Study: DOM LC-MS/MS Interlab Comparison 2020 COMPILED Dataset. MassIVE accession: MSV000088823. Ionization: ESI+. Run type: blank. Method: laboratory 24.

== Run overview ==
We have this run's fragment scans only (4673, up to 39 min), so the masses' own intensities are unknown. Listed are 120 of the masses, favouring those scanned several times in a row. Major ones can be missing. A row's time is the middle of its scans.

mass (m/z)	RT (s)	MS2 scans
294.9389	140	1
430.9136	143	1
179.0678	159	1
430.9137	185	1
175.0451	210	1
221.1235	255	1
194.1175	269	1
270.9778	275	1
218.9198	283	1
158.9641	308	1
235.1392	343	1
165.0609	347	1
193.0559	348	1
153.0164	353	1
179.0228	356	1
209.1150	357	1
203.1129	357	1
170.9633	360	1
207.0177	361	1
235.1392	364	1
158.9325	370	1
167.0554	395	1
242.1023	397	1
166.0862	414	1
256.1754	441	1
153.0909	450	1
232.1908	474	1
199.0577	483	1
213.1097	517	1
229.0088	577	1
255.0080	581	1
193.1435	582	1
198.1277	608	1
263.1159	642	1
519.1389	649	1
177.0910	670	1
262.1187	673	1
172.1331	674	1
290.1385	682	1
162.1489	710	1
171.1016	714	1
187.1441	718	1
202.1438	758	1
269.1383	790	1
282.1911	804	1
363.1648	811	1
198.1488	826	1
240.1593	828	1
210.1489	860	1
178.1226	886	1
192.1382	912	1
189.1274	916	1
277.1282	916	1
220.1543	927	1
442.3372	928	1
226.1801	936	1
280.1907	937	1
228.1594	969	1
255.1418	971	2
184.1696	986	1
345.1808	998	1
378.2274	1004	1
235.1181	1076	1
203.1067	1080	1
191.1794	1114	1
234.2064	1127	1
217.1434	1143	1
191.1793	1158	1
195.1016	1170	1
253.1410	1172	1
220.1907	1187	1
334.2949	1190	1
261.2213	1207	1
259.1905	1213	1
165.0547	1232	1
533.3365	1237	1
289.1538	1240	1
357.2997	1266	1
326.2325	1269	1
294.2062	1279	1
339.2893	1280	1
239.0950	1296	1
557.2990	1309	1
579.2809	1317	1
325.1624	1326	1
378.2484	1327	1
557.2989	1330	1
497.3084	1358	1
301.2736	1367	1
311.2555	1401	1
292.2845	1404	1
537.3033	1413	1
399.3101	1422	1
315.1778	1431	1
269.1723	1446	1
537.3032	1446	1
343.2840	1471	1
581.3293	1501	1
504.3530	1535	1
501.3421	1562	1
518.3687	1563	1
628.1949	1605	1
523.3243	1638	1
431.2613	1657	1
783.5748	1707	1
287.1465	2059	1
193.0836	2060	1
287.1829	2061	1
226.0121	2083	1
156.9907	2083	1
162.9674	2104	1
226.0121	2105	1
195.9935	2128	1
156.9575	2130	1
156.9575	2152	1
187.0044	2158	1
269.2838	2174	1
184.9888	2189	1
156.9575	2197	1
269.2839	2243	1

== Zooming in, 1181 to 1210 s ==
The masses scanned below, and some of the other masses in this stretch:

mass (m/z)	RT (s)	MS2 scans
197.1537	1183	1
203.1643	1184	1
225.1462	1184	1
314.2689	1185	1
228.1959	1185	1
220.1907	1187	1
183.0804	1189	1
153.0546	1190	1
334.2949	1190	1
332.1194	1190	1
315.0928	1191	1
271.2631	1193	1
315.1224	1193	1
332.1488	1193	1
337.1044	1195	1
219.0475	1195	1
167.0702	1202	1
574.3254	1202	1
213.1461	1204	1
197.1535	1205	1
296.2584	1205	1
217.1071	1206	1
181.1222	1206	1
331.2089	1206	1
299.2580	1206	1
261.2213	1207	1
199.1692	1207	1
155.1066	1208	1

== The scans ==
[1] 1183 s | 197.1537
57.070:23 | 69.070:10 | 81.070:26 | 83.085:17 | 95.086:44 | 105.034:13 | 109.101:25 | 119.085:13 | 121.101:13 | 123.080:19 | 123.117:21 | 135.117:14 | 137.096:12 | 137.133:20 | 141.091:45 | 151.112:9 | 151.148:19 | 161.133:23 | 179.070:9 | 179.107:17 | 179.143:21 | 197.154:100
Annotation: The ion is C12H21O2+. Estimated probability 1.00.
Annotated peaks: 197.154 precursor | 179.143 C12H19O+ (H2O lost) | 161.133 C12H17+ (2 H2O lost) | 151.148 C11H19+ (CH2O2 lost) | 151.112 C10H15O+ (C2H6O lost) | 141.091 C8H13O2+ (C4H8 lost) | 137.133 C10H17+ (C2H4O2 lost) | 137.096 C9H13O+ (C3H8O lost) | 135.117 C10H15+ (C2H6O2 lost) | 123.117 C9H15+ (C3H6O2 lost) | 123.080 C8H11O+ (C4H10O lost) | 121.101 C9H13+ (C3H8O2 lost) | 119.085 C9H11+ | 109.101 C8H13+ (C4H8O2 lost) | 95.086 C7H11+ | 83.085 C6H11+ | 81.070 C6H9+ | 69.070 C5H9+ | 57.070 C4H9+

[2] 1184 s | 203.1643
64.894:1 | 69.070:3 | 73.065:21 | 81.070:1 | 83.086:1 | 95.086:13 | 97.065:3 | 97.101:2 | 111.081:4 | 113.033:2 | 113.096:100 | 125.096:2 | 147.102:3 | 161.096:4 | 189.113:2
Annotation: Ion C11H23O3+, likely [M+H]+ of C11H22O3; structure open. Estimated probability 0.98. Likely class: Fatty Acyls.
Annotated peaks: 113.096 C7H13O+ (C4H10O2 lost) | 111.081 C7H11O+ | 95.086 C7H11+ | 73.065 C4H9O+

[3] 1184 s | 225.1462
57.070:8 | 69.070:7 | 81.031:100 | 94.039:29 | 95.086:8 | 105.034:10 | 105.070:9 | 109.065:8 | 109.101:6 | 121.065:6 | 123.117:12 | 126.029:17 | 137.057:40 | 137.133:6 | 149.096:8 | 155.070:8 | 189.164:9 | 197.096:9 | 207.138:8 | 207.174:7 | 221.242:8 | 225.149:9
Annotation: Ion C11H22NaO3+, likely [M+Na]+ of C11H22O3; structure open. Another ion of the same compound would help confirm this. Estimated probability 0.91.
Annotated peaks: 225.149 precursor | 137.133 C10H17+ | 137.057 C6H10NaO2+ (C5H12O lost) | 123.117 C9H15+ | 109.101 C8H13+ | 109.065 C7H9O+ | 105.070 C8H9+ | 95.086 C7H11+ | 81.031 C3H6NaO+ | 69.070 C5H9+ | 57.070 C4H9+

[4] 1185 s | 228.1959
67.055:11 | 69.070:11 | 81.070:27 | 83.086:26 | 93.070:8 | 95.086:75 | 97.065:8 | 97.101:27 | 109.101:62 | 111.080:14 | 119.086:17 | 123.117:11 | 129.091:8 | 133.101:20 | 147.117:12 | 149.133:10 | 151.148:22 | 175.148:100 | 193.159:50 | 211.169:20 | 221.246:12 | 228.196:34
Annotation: The ion is C13H26NO2+. Estimated probability 1.00. Likely class: Fatty Acyls.
Annotated peaks: 228.196 precursor | 211.169 C13H23O2+ (NH3 lost) | 193.159 C13H21O+ (H2O + NH3 lost) | 175.148 C13H19+ (2 H2O + NH3 lost) | 151.148 C11H19+ (C2H7NO2 lost) | 149.133 C11H17+ | 147.117 C11H15+ | 133.101 C10H13+ | 129.091 C7H13O2+ (C6H13N lost) | 123.117 C9H15+ | 119.086 C9H11+ | 111.080 C7H11O+ | 109.101 C8H13+ | 97.101 C7H13+ | 97.065 C6H9O+ | 95.086 C7H11+ | 93.070 C7H9+ | 83.086 C6H11+ | 81.070 C6H9+ | 69.070 C5H9+ | 67.055 C5H7+

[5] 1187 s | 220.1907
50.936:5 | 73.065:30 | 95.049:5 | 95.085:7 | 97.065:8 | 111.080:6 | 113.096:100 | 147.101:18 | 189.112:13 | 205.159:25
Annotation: Comes out with scan 2, and together they fit one molecule, C11H22O3, as [M+H]+ there and [M+NH4]+ here. So this ion is probably C11H26NO3+.
Annotated peaks: 147.101 C7H15O3+ (C4H11N lost) | 113.096 C7H13O+ | 111.080 C7H11O+ | 97.065 C6H9O+ | 95.085 C7H11+ | 95.049 C6H7O+ | 73.065 C4H9O+

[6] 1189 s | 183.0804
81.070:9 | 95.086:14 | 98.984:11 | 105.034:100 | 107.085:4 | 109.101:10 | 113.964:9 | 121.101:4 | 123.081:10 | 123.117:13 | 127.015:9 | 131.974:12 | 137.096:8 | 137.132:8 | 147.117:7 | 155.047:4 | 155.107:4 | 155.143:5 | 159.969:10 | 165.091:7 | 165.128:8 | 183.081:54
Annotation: Tentatively Benzophenone, O=C(c1ccccc1)c1ccccc1 or a related isomer (C13H10O, [M+H]+). Estimated probability 0.50.
Annotated peaks: 183.081 precursor | 105.034 C7H5O+ (C6H6 lost)
Candidates for C13H10O [M+H]+, with the chance of each: Benzophenone, O=C(c1ccccc1)c1ccccc1 (34%) | something else (66%)

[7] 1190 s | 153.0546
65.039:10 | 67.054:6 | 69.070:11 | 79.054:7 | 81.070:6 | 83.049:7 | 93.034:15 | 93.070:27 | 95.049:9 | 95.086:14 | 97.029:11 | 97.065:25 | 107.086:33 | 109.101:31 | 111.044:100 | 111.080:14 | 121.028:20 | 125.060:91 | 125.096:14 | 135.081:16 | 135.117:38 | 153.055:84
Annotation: Ion C8H9O3+, likely [M+H]+ of C8H8O3; structure open. Estimated probability 0.75.
Annotated peaks: 153.055 precursor | 125.060 C7H9O2+ (CO lost) | 121.028 C7H5O2+ (CH4O lost) | 111.044 C6H7O2+ (C2H2O lost) | 97.065 C6H9O+ (C2O2 lost) | 97.029 C5H5O2+ (C3H4O lost) | 95.049 C6H7O+ (C2H2O2 lost) | 93.034 C6H5O+ (C2H4O2 lost) | 83.049 C5H7O+ (C3H2O2 lost) | 81.070 C6H9+ (C2O3 lost) | 79.054 C6H7+ (C2H2O3 lost) | 69.070 C5H9+ (C3O3 lost) | 67.054 C5H7+ (C3H2O3 lost) | 65.039 C5H5+ (C3H4O3 lost)

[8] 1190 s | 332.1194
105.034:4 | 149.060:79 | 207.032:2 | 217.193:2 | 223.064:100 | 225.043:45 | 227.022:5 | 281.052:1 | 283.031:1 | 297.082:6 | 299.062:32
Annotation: Likely siloxane background ion. Estimated probability 0.95.

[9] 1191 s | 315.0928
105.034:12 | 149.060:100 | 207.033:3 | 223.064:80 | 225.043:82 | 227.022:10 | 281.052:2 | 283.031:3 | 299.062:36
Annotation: Likely siloxane background ion. Estimated probability 0.95.

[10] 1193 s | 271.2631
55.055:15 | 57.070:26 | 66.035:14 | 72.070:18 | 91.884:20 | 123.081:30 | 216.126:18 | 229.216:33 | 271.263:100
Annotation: Ion C17H35O2+, likely [M+H]+ of C17H34O2; structure open.

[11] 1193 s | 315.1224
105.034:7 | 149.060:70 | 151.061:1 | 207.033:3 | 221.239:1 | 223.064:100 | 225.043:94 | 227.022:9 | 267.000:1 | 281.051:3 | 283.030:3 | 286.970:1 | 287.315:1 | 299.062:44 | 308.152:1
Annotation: Ion formula probably C18H19O5+. Another ion of the same compound would help confirm this. Much of the strong signal is not assigned to this ion.

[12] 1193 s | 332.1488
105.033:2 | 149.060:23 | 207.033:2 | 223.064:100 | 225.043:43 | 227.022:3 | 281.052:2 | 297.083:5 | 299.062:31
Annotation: The ion is C18H22NO5+. Much of the strong signal is not assigned to this ion.

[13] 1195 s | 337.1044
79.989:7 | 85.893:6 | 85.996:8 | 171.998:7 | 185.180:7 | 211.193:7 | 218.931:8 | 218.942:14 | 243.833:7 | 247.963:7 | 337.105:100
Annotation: The ion is C18H18NaO5+. Another ion of the same compound would help confirm this.

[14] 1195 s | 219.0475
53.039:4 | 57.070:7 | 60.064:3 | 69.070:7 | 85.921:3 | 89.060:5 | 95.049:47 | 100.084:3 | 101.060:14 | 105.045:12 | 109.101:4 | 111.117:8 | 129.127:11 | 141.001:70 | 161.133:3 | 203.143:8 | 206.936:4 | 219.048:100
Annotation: [M+H]+ of C12H10O2S, probably Diphenylsulfone, O=S(=O)(c1ccccc1)c1ccccc1. Estimated probability 0.85. Likely class: Benzene and substituted derivatives.
Annotated peaks: 219.048 precursor | 141.001 C6H5O2S+ (piece *S(=O)(=O)c1ccccc1) | 95.049 C6H7O+ | 53.039 C4H5+
Candidates for C12H10O2S [M+H]+, with the chance of each: Diphenylsulfone, O=S(=O)(c1ccccc1)c1ccccc1 (85%) | something else (15%)

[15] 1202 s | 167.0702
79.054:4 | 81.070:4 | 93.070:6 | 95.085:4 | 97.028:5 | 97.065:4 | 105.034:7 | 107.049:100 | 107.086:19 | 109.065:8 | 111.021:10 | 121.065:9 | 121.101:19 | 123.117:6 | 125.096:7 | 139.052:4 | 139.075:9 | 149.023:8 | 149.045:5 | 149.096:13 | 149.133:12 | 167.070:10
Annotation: The ion is C9H11O3+. Estimated probability 1.00.
Annotated peaks: 167.070 precursor | 139.075 C8H11O2+ (CO lost) | 121.065 C8H9O+ (CH2O2 lost) | 109.065 C7H9O+ (C2H2O2 lost) | 107.049 C7H7O+ (C2H4O2 lost) | 105.034 C7H5O+ (C2H6O2 lost) | 97.028 C5H5O2+ (C4H6O lost) | 93.070 C7H9+ (C2H2O3 lost) | 79.054 C6H7+ (C3H4O3 lost)

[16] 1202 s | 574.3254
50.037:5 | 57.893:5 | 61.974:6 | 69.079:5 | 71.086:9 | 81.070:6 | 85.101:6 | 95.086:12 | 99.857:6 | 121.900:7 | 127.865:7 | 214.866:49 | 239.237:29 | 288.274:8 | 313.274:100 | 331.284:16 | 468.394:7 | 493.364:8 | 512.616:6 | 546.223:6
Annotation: A weak lead: SQMG 16:0, C25H48O11S, [M+NH4]+. Estimated probability 0.53.
Annotated peaks: 331.284 C19H39O4+ | 313.274 C19H37O3+ | 239.237 C16H31O+ | 95.086 C7H11+ | 85.101 C6H13+ | 81.070 C6H9+ | 71.086 C5H11+

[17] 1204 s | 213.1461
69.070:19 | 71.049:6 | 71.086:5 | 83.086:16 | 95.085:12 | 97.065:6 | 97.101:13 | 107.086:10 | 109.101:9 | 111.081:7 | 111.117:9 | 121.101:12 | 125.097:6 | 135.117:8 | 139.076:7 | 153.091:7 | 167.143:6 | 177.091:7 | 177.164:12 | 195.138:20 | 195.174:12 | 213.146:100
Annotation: Ion C10H22NaO3+, likely [M+Na]+ of C10H22O3; structure open. Another ion of the same compound would help confirm this. Estimated probability 0.84.
Annotated peaks: 213.146 precursor | 135.117 C10H15+ | 125.097 C8H13O+ | 121.101 C9H13+ | 111.117 C8H15+ | 111.081 C7H11O+ | 109.101 C8H13+ | 107.086 C8H11+ | 97.101 C7H13+ | 97.065 C6H9O+ | 95.085 C7H11+ | 83.086 C6H11+ | 71.086 C5H11+ | 71.049 C4H7O+ | 69.070 C5H9+

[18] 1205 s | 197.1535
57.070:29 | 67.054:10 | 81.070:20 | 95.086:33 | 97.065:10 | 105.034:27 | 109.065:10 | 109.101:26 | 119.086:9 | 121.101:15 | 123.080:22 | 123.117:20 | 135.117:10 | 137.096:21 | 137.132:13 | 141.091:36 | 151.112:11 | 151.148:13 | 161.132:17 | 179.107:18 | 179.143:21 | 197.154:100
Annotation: The ion is C12H21O2+. Estimated probability 0.99.
Annotated peaks: 197.154 precursor | 179.143 C12H19O+ (H2O lost) | 161.132 C12H17+ (2 H2O lost) | 151.148 C11H19+ (CH2O2 lost) | 151.112 C10H15O+ (C2H6O lost) | 141.091 C8H13O2+ (C4H8 lost) | 137.132 C10H17+ (C2H4O2 lost) | 137.096 C9H13O+ (C3H8O lost) | 135.117 C10H15+ (C2H6O2 lost) | 123.117 C9H15+ (C3H6O2 lost) | 123.080 C8H11O+ (C4H10O lost) | 121.101 C9H13+ (C3H8O2 lost) | 119.086 C9H11+ | 109.101 C8H13+ (C4H8O2 lost) | 109.065 C7H9O+ (C5H12O lost) | 97.065 C6H9O+ | 95.086 C7H11+ | 81.070 C6H9+ | 67.054 C5H7+ | 57.070 C4H9+

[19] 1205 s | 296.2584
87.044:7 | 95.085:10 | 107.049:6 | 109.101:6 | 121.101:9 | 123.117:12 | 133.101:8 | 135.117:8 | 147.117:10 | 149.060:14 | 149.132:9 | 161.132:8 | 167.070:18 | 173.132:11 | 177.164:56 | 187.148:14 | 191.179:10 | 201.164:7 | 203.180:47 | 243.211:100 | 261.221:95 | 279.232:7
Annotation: Ion C18H34NO2+, likely [M+NH4]+ of C18H30O2; structure open. Estimated probability 0.95.
Annotated peaks: 279.232 C18H31O2+ (NH3 lost) | 261.221 C18H29O+ (H2O + NH3 lost) | 243.211 C18H27+ (2 H2O + NH3 lost) | 203.180 C15H23+ | 201.164 C15H21+ | 191.179 C14H23+ | 177.164 C13H21+ | 161.132 C12H17+ | 149.132 C11H17+ | 147.117 C11H15+ | 135.117 C10H15+ | 133.101 C10H13+ | 123.117 C9H15+ | 121.101 C9H13+ | 109.101 C8H13+ | 107.049 C7H7O+ | 95.085 C7H11+ | 87.044 C4H7O2+

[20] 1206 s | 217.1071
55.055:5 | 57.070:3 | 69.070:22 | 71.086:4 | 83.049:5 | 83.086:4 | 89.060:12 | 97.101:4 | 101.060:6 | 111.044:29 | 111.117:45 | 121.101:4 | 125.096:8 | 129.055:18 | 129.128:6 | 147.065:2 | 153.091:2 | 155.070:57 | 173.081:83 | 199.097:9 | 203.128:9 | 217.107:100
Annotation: Ion formula probably C10H17O5+. Estimated probability 0.82.
Annotated peaks: 217.107 precursor | 199.097 C10H15O4+ (H2O lost) | 173.081 C8H13O4+ (C2H4O lost) | 155.070 C8H11O3+ (C2H6O2 lost) | 129.128 C8H17O+ (C2O4 lost) | 129.055 C6H9O3+ (C4H8O2 lost) | 125.096 C8H13O+ (C2H4O4 lost) | 121.101 C9H13+ (CH4O5 lost) | 111.117 C8H15+ | 111.044 C6H7O2+ | 101.060 C5H9O2+ | 97.101 C7H13+ | 89.060 C4H9O2+ | 83.086 C6H11+ | 83.049 C5H7O+ | 71.086 C5H11+ | 69.070 C5H9+ | 55.055 C4H7+

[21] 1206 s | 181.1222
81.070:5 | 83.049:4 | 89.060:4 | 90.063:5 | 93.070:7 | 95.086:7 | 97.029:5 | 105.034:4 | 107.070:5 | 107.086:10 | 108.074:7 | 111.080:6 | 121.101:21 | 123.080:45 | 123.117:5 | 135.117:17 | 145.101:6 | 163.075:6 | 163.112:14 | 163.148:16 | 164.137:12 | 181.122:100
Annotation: The ion is C11H17O2+. Estimated probability 1.00.
Annotated peaks: 181.122 precursor | 163.112 C11H15O+ (H2O lost) | 145.101 C11H13+ (2 H2O lost) | 135.117 C10H15+ (CH2O2 lost) | 123.117 C9H15+ (C2H2O2 lost) | 123.080 C8H11O+ (C3H6O lost) | 121.101 C9H13+ (C2H4O2 lost) | 111.080 C7H11O+ (C4H6O lost) | 107.086 C8H11+ (C3H6O2 lost) | 97.029 C5H5O2+ (C6H12 lost) | 95.086 C7H11+ (C4H6O2 lost) | 93.070 C7H9+ (C4H8O2 lost) | 83.049 C5H7O+ (C6H10O lost) | 81.070 C6H9+

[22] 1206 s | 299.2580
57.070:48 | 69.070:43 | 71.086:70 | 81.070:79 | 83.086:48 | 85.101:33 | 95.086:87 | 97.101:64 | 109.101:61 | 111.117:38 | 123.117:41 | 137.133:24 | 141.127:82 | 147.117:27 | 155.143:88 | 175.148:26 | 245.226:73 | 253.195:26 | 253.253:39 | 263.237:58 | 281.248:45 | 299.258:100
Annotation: The ion is C18H35O3+. Estimated probability 1.00.
Annotated peaks: 299.258 precursor | 281.248 C18H33O2+ (H2O lost) | 263.237 C18H31O+ (2 H2O lost) | 253.253 C17H33O+ (CH2O2 lost) | 245.226 C18H29+ (3 H2O lost) | 155.143 C10H19O+ | 147.117 C11H15+ | 141.127 C9H17O+ | 137.133 C10H17+ | 123.117 C9H15+ | 111.117 C8H15+ | 109.101 C8H13+ | 97.101 C7H13+ | 95.086 C7H11+ | 85.101 C6H13+ | 83.086 C6H11+ | 81.070 C6H9+ | 71.086 C5H11+ | 69.070 C5H9+ | 57.070 C4H9+

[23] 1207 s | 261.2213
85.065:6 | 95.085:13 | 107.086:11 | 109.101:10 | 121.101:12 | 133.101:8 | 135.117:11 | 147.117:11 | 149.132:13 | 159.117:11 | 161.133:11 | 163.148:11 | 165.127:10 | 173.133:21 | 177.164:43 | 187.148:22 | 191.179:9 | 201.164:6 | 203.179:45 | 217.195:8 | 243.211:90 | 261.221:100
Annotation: Elutes with scan 19, and together they fit one molecule, C18H30O2, as [M+NH4]+ there and [M+H-H2O]+ here. That would make the ion C18H29O+.
Annotated peaks: 261.221 precursor | 243.211 C18H27+ (H2O lost) | 217.195 C16H25+ (C2H4O lost) | 203.179 C15H23+ (C3H6O lost) | 201.164 C15H21+ (C3H8O lost) | 191.179 C14H23+ (C4H6O lost) | 187.148 C14H19+ (C4H10O lost) | 177.164 C13H21+ (C5H8O lost) | 173.133 C13H17+ (C5H12O lost) | 165.127 C11H17O+ (C7H12 lost) | 163.148 C12H19+ (C6H10O lost) | 161.133 C12H17+ | 159.117 C12H15+ | 149.132 C11H17+ | 147.117 C11H15+ | 135.117 C10H15+ | 133.101 C10H13+ | 121.101 C9H13+ | 109.101 C8H13+ | 107.086 C8H11+ | 95.085 C7H11+ | 85.065 C5H9O+

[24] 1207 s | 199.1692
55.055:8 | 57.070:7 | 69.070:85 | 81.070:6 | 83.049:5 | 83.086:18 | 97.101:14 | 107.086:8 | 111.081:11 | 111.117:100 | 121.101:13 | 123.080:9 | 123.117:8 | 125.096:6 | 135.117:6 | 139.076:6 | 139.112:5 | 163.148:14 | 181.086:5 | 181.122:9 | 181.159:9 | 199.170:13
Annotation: Ion C12H23O2+, likely [M+H]+ of C12H22O2; structure open. Estimated probability 0.70.
Annotated peaks: 199.170 precursor | 181.159 C12H21O+ (H2O lost) | 163.148 C12H19+ (2 H2O lost) | 139.112 C9H15O+ (C3H8O lost) | 135.117 C10H15+ | 125.096 C8H13O+ (C4H10O lost) | 123.117 C9H15+ (C3H8O2 lost) | 121.101 C9H13+ | 111.117 C8H15+ (C4H8O2 lost) | 111.081 C7H11O+ (C5H12O lost) | 107.086 C8H11+ | 97.101 C7H13+ | 83.086 C6H11+ | 83.049 C5H7O+ | 81.070 C6H9+ | 69.070 C5H9+ | 57.070 C4H9+ | 55.055 C4H7+

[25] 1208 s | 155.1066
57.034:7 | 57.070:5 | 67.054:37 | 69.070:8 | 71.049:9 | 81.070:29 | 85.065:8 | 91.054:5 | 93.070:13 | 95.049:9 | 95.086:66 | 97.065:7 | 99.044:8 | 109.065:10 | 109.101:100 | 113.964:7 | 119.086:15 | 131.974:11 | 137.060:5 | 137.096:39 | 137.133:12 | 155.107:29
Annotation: Ion C9H15O2+, likely [M+H]+ of C9H14O2; structure open. Estimated probability 0.82.
Annotated peaks: 155.107 precursor | 137.096 C9H13O+ (H2O lost) | 119.086 C9H11+ (2 H2O lost) | 109.101 C8H13+ (CH2O2 lost) | 109.065 C7H9O+ (C2H6O lost) | 99.044 C5H7O2+ (C4H8 lost) | 97.065 C6H9O+ (C3H6O lost) | 95.086 C7H11+ (C2H4O2 lost) | 95.049 C6H7O+ (C3H8O lost) | 93.070 C7H9+ (C2H6O2 lost) | 91.054 C7H7+ | 85.065 C5H9O+ (C4H6O lost) | 81.070 C6H9+ (C3H6O2 lost) | 71.049 C4H7O+ (C5H8O lost) | 69.070 C5H9+ (C4H6O2 lost) | 67.054 C5H7+ (C4H8O2 lost) | 57.070 C4H9+ (C5H6O2 lost) | 57.034 C3H5O+ (C6H10O lost)
Candidates for C9H14O2 [M+H]+, with the chance of each: 5-pent-1-enyloxolan-2-one, CCCC=CC1CCC(=O)O1 (18%) | something else (82%)

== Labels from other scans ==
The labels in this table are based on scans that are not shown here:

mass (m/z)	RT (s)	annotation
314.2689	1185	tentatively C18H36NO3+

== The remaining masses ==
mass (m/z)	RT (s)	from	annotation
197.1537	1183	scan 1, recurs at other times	C12H21O2+ (perhaps background, or a peak's tail)
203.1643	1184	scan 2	probably C11H22O3 [M+H]+
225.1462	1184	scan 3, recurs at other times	probably C11H22O3 [M+Na]+ (perhaps background, or a peak's tail)
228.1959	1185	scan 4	C13H26NO2+
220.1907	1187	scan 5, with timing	probably [M+NH4]+ of the molecule that gives 203.1643 (C11H22O3)
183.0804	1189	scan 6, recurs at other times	tentatively Benzophenone or an isomer, C13H10O [M+H]+, usually a lab contaminant (perhaps background, or a peak's tail)
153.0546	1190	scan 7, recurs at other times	probably C8H8O3 [M+H]+ (perhaps background, or a peak's tail)
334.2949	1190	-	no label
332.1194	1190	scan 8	probably a siloxane background ion
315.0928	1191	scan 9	probably a siloxane background ion
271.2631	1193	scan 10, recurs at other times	probably C17H34O2 [M+H]+ (perhaps background, or a peak's tail)
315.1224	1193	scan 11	tentatively C18H19O5+ (the spectrum may be mixed)
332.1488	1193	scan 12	probably C18H22NO5+ (the spectrum may be mixed)
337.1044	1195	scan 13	probably C18H18NaO5+
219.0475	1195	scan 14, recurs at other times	likely Diphenylsulfone, C12H10O2S [M+H]+, usually a lab contaminant (perhaps background, or a peak's tail)
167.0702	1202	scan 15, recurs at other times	C9H11O3+ (perhaps background, or a peak's tail)
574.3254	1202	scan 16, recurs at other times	tentatively SQMG 16:0, C25H48O11S [M+NH4]+ (perhaps background, or a peak's tail)
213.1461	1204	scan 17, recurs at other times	probably C10H22O3 [M+Na]+ (perhaps background, or a peak's tail)
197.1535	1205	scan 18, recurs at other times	C12H21O2+ (perhaps background, or a peak's tail)
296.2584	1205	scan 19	probably C18H30O2 [M+NH4]+
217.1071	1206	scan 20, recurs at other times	tentatively C10H17O5+ (perhaps background, or a peak's tail)
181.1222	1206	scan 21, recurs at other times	C11H17O2+ (perhaps background, or a peak's tail)
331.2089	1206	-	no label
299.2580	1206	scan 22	C18H35O3+
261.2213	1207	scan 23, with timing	probably [M+H-H2O]+ of the molecule that gives 296.2584 (C18H30O2)
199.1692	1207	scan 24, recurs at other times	probably C12H22O2 [M+H]+ (perhaps background, or a peak's tail)
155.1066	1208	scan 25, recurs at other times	probably C9H14O2 [M+H]+ (perhaps background, or a peak's tail)

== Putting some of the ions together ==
- At 1184 s, 2 masses probably come from one molecule, C11H22O3: 203.1643 [M+H]+ and 220.1907 [M+NH4]+.
- At 1205 s, 2 masses probably come from one molecule, C18H30O2: 296.2584 [M+NH4]+ and 261.2213 [M+H-H2O]+.